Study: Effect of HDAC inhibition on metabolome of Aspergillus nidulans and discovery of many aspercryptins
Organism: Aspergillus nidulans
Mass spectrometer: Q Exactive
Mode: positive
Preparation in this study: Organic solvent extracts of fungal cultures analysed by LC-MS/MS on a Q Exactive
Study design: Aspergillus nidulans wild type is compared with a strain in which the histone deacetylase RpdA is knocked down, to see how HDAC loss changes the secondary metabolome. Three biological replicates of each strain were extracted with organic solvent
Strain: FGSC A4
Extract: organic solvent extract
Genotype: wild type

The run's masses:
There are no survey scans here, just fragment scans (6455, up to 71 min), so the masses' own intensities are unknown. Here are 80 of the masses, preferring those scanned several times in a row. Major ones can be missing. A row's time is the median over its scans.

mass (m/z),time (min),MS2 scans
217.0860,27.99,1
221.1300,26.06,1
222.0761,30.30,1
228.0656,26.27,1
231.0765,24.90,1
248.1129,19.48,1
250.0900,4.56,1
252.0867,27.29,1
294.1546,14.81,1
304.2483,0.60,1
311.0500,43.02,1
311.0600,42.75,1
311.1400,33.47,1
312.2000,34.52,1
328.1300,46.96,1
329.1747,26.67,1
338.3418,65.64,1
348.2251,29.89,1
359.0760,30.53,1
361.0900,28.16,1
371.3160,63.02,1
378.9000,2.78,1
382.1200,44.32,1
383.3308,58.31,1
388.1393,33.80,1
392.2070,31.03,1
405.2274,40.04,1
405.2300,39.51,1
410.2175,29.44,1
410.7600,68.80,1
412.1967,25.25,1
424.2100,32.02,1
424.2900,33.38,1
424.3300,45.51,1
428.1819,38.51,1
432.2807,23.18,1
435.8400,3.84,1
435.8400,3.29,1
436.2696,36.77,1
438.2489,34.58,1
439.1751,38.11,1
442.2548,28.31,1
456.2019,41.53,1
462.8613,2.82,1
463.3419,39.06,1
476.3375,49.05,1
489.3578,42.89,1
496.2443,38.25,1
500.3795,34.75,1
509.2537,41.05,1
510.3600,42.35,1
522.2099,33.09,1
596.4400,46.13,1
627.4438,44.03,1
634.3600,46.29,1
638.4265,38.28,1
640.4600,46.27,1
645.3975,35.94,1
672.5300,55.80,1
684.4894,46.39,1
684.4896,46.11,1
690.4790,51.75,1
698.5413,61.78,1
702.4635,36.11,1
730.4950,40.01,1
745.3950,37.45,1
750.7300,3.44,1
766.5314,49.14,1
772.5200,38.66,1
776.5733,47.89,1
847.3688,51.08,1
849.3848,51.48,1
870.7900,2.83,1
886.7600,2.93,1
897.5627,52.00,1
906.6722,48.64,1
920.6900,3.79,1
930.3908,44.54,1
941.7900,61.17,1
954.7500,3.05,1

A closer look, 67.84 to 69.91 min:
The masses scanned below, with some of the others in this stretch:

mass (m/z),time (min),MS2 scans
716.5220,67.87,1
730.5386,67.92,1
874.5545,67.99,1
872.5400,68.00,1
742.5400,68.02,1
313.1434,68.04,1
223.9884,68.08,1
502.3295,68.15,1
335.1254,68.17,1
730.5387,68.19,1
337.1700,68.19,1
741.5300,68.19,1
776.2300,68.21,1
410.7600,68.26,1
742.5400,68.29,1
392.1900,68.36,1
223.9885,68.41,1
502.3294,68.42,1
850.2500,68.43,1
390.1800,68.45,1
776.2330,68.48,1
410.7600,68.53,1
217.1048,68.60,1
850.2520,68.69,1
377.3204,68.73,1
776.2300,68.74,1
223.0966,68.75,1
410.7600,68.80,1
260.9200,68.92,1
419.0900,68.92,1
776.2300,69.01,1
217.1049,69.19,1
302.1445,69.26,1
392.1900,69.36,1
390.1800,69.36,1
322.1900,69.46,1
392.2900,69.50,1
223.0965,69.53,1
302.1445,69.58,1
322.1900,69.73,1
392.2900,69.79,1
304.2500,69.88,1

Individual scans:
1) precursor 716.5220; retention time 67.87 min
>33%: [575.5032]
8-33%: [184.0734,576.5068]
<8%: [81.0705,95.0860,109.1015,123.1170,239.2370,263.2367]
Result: Composition C39H75NO8P+; not identified further. Estimated probability 1.00. Likely class: Glycerophospholipids.
Peaks:
  575.5032 C37H67O4+
  263.2367 C18H31O+
  239.2370 C16H31O+
  184.0734 C5H15NO4P+
  123.1170 C9H15+
  109.1015 C8H13+
  95.0860 C7H11+
  81.0705 C6H9+

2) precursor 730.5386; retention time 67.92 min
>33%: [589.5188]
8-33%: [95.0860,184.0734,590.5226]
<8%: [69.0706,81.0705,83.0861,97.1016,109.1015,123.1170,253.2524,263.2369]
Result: Composition C40H77NO8P+; not identified further. Estimated probability 1.00. Likely class: Glycerophospholipids.
Peaks:
  589.5188 C38H69O4+
  263.2369 C18H31O+
  253.2524 C17H33O+
  184.0734 C5H15NO4P+
  123.1170 C9H15+
  109.1015 C8H13+
  97.1016 C7H13+
  95.0860 C7H11+
  83.0861 C6H11+
  81.0705 C6H9+
  69.0706 C5H9+

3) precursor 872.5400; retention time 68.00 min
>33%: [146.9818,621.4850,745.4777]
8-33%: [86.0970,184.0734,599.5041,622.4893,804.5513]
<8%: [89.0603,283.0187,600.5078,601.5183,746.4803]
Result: By mass alone: 89.0603 C4H9O2+, 86.0970 C5H12N+.

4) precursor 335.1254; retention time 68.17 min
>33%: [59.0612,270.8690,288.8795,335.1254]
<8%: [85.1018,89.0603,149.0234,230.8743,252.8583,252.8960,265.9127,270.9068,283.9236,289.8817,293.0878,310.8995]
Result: Tentative composition C19H20NaO4+. This ion alone may not settle the call. Much of the strong signal is not assigned to this ion.

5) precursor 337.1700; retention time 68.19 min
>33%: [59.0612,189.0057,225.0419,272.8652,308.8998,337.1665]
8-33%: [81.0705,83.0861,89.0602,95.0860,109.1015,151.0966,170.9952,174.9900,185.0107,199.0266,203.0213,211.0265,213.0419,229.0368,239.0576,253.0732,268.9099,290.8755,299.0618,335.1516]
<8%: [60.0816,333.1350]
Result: By mass alone: 109.1015 C8H13+, 95.0860 C7H11+, 89.0602 C4H9O2+, 83.0861 C6H11+, 81.0705 C6H9+, 60.0816 C3H10N+, 59.0612 C2H7N2+.

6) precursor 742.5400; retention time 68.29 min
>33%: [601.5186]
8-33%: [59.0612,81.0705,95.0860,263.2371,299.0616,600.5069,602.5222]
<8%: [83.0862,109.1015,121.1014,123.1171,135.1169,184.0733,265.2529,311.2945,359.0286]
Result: Composition C41H77NO8P+; not identified further. Estimated probability 0.99. Likely class: Glycerophospholipids.
Peaks:
  601.5186 C39H69O4+
  311.2945 C20H39O2+
  265.2529 C18H33O+
  263.2371 C18H31O+
  184.0733 C5H15NO4P+
  135.1169 C10H15+
  123.1171 C9H15+
  121.1014 C9H13+
  109.1015 C8H13+
  95.0860 C7H11+
  83.0862 C6H11+
  81.0705 C6H9+

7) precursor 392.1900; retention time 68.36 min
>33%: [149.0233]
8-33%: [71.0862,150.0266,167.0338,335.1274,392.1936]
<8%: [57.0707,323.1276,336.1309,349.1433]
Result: Tentative composition C21H30NO4S+. This spectrum alone may not be enough to confirm it. Estimated probability 0.61.
Peaks:
  392.1936 C21H30NO4S+ (precursor)
  167.0338 C8H7O4+
  149.0233 C8H5O3+
  71.0862 C5H11+
  57.0707 C4H9+

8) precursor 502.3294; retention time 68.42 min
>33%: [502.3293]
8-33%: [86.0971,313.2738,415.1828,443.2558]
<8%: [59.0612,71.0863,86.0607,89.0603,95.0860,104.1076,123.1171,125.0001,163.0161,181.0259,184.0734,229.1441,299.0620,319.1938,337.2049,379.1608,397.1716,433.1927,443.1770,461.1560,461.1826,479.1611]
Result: Tentative composition C26H49NO6P+. Estimated probability 0.81. Likely class: Glycerophospholipids.
Peaks:
  502.3293 C26H49NO6P+ (precursor)
  443.2558 C23H40O6P+
  313.2738 C19H37O3+
  184.0734 C5H15NO4P+
  181.0259 C5H10O5P+
  163.0161 C5H8O4P+
  125.0001 C2H6O4P+
  123.1171 C9H15+
  104.1076 C5H14NO+
  95.0860 C7H11+
  86.0971 C5H12N+
  86.0607 C4H8NO+
  71.0863 C5H11+

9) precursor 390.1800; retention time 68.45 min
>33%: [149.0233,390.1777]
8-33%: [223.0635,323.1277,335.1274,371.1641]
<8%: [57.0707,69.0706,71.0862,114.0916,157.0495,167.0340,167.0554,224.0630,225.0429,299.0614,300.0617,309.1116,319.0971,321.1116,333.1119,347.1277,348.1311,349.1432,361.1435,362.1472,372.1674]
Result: By mass alone: 114.0916 C6H12NO+, 71.0862 C5H11+, 69.0706 C5H9+, 57.0707 C4H9+. Candidate ion formulas, none certain: C23H24N3O3+ 0.08.

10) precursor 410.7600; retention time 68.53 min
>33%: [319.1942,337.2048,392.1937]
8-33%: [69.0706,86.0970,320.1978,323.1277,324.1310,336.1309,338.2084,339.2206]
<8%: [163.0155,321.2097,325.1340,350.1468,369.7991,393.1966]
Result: By mass alone: 86.0970 C5H12N+, 69.0706 C5H9+.

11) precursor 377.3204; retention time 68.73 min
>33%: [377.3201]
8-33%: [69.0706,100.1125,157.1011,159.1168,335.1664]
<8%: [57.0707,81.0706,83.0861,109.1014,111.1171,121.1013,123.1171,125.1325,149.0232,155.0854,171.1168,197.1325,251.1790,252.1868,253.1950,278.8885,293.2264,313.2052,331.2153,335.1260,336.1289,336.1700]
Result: Composition C28H41+; not identified further. Estimated probability 0.98.
Peaks:
  377.3201 C28H41+ (precursor)
  293.2264 C22H29+
  253.1950 C19H25+
  252.1868 C19H24+•
  251.1790 C19H23+
  197.1325 C15H17+
  171.1168 C13H15+
  159.1168 C12H15+
  157.1011 C12H13+
  155.0854 C12H11+
  125.1325 C9H17+
  123.1171 C9H15+
  121.1013 C9H13+
  111.1171 C8H15+
  109.1014 C8H13+
  83.0861 C6H11+
  81.0706 C6H9+
  69.0706 C5H9+
  57.0707 C4H9+

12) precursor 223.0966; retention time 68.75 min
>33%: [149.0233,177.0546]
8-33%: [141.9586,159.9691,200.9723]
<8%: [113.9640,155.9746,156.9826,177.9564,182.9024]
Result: Best structure, with high confidence: Diethyl phthalate, CCOC(=O)c1ccccc1C(=O)OCC (C12H14O4, [M+H]+). Estimated probability 0.93. Likely class: Benzene and substituted derivatives.
Ranked candidates for C12H14O4 [M+H]+:
  Diethyl phthalate, CCOC(=O)c1ccccc1C(=O)OCC 0.93
  not listed 0.07
Peaks:
  177.0546 C10H9O3+
  149.0233 C8H5O3+

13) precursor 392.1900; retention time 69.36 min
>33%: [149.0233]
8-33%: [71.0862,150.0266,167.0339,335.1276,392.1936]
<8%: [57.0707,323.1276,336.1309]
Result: Tentative composition C21H30NO4S+. This spectrum alone may not be enough to confirm it. Estimated probability 0.71.
Peaks:
  392.1936 C21H30NO4S+ (precursor)
  167.0339 C8H7O4+
  149.0233 C8H5O3+
  71.0862 C5H11+
  57.0707 C4H9+

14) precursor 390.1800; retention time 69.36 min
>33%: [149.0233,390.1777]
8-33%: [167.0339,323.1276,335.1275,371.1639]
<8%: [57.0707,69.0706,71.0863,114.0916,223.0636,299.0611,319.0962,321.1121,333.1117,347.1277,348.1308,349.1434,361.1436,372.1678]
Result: By mass alone: 114.0916 C6H12NO+, 71.0863 C5H11+, 57.0707 C4H9+. Candidate ion formulas, none certain: C23H24N3O3+ 0.11.

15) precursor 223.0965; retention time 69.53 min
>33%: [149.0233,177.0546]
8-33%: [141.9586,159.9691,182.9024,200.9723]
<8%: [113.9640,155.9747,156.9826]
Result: Best structure, with high confidence: Diethyl phthalate, CCOC(=O)c1ccccc1C(=O)OCC (C12H14O4, [M+H]+). Estimated probability 0.93. Likely class: Benzene and substituted derivatives.
Ranked candidates for C12H14O4 [M+H]+:
  Diethyl phthalate, CCOC(=O)c1ccccc1C(=O)OCC 0.93
  not listed 0.07
Peaks:
  177.0546 C10H9O3+
  149.0233 C8H5O3+

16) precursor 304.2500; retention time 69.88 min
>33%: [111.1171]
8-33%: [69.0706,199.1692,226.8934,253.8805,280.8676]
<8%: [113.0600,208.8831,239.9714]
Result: Tentatively 2,2,4-Trimethyl-1,3-pentadienol diisobutyrate, CC(C)C(=O)OCC(C)(C)C(OC(=O)C(C)C)C(C)C (C16H30O4, [M+NH4]+). This scan alone may not settle the call. Estimated probability 0.59.
Ranked candidates for C16H30O4 [M+NH4]+:
  2,2,4-Trimethyl-1,3-pentadienol diisobutyrate, CC(C)C(=O)OCC(C)(C)C(OC(=O)C(C)C)C(C)C 0.59
  (3-butanoyloxy-2,2,4-trimethylpentyl) butanoate, CCCC(=O)OCC(C)(C)C(OC(=O)CCC)C(C)C 0.08
  2,4,4-trimethylpentane-1,3-diyl bis(2-methylpropanoate), CC(C)C(=O)OCC(C)C(OC(=O)C(C)C)C(C)(C)C 0.04
  not listed 0.29
Peaks:
  199.1692 C12H23O2+
  113.0600 C6H9O2+
  111.1171 C8H15+
  69.0706 C5H9+

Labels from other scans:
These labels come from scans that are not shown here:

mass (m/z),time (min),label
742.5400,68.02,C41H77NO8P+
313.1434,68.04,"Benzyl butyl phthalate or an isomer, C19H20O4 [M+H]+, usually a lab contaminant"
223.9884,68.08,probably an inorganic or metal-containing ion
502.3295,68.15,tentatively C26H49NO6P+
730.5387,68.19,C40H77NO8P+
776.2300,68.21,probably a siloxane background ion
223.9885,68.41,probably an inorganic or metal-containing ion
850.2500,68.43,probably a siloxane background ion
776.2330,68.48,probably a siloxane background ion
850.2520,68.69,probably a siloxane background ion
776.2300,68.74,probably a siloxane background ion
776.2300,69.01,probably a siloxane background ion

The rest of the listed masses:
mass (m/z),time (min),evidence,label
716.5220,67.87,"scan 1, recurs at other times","C39H75NO8P+ (perhaps background, or a peak's tail)"
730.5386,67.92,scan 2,C40H77NO8P+
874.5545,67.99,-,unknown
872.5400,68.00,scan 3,unknown
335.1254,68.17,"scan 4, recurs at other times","tentatively C19H20NaO4+ (the spectrum may be mixed) (perhaps background, or a peak's tail)"
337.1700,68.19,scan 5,unknown
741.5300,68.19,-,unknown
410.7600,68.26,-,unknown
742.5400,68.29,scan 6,C41H77NO8P+
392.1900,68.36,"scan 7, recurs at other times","tentatively C21H30NO4S+ (perhaps background, or a peak's tail)"
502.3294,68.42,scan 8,tentatively C26H49NO6P+
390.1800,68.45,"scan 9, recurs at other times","unknown (perhaps background, or a peak's tail)"
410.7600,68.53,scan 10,unknown
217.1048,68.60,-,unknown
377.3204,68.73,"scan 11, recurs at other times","C28H41+ (perhaps background, or a peak's tail)"
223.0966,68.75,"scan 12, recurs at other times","Diethyl phthalate, C12H14O4 [M+H]+, usually a lab contaminant (perhaps background, or a peak's tail)"
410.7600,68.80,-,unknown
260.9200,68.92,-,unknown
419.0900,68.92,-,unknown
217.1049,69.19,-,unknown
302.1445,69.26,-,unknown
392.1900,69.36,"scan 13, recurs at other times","tentatively C21H30NO4S+ (perhaps background, or a peak's tail)"
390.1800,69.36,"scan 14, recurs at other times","unknown (perhaps background, or a peak's tail)"
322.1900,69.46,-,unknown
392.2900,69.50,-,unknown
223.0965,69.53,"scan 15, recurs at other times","Diethyl phthalate, C12H14O4 [M+H]+, usually a lab contaminant (perhaps background, or a peak's tail)"
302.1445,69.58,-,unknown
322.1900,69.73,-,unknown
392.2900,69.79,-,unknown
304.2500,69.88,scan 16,"tentatively 2,2,4-Trimethyl-1,3-pentadienol diisobutyrate, C16H30O4 [M+NH4]+, usually a lab contaminant"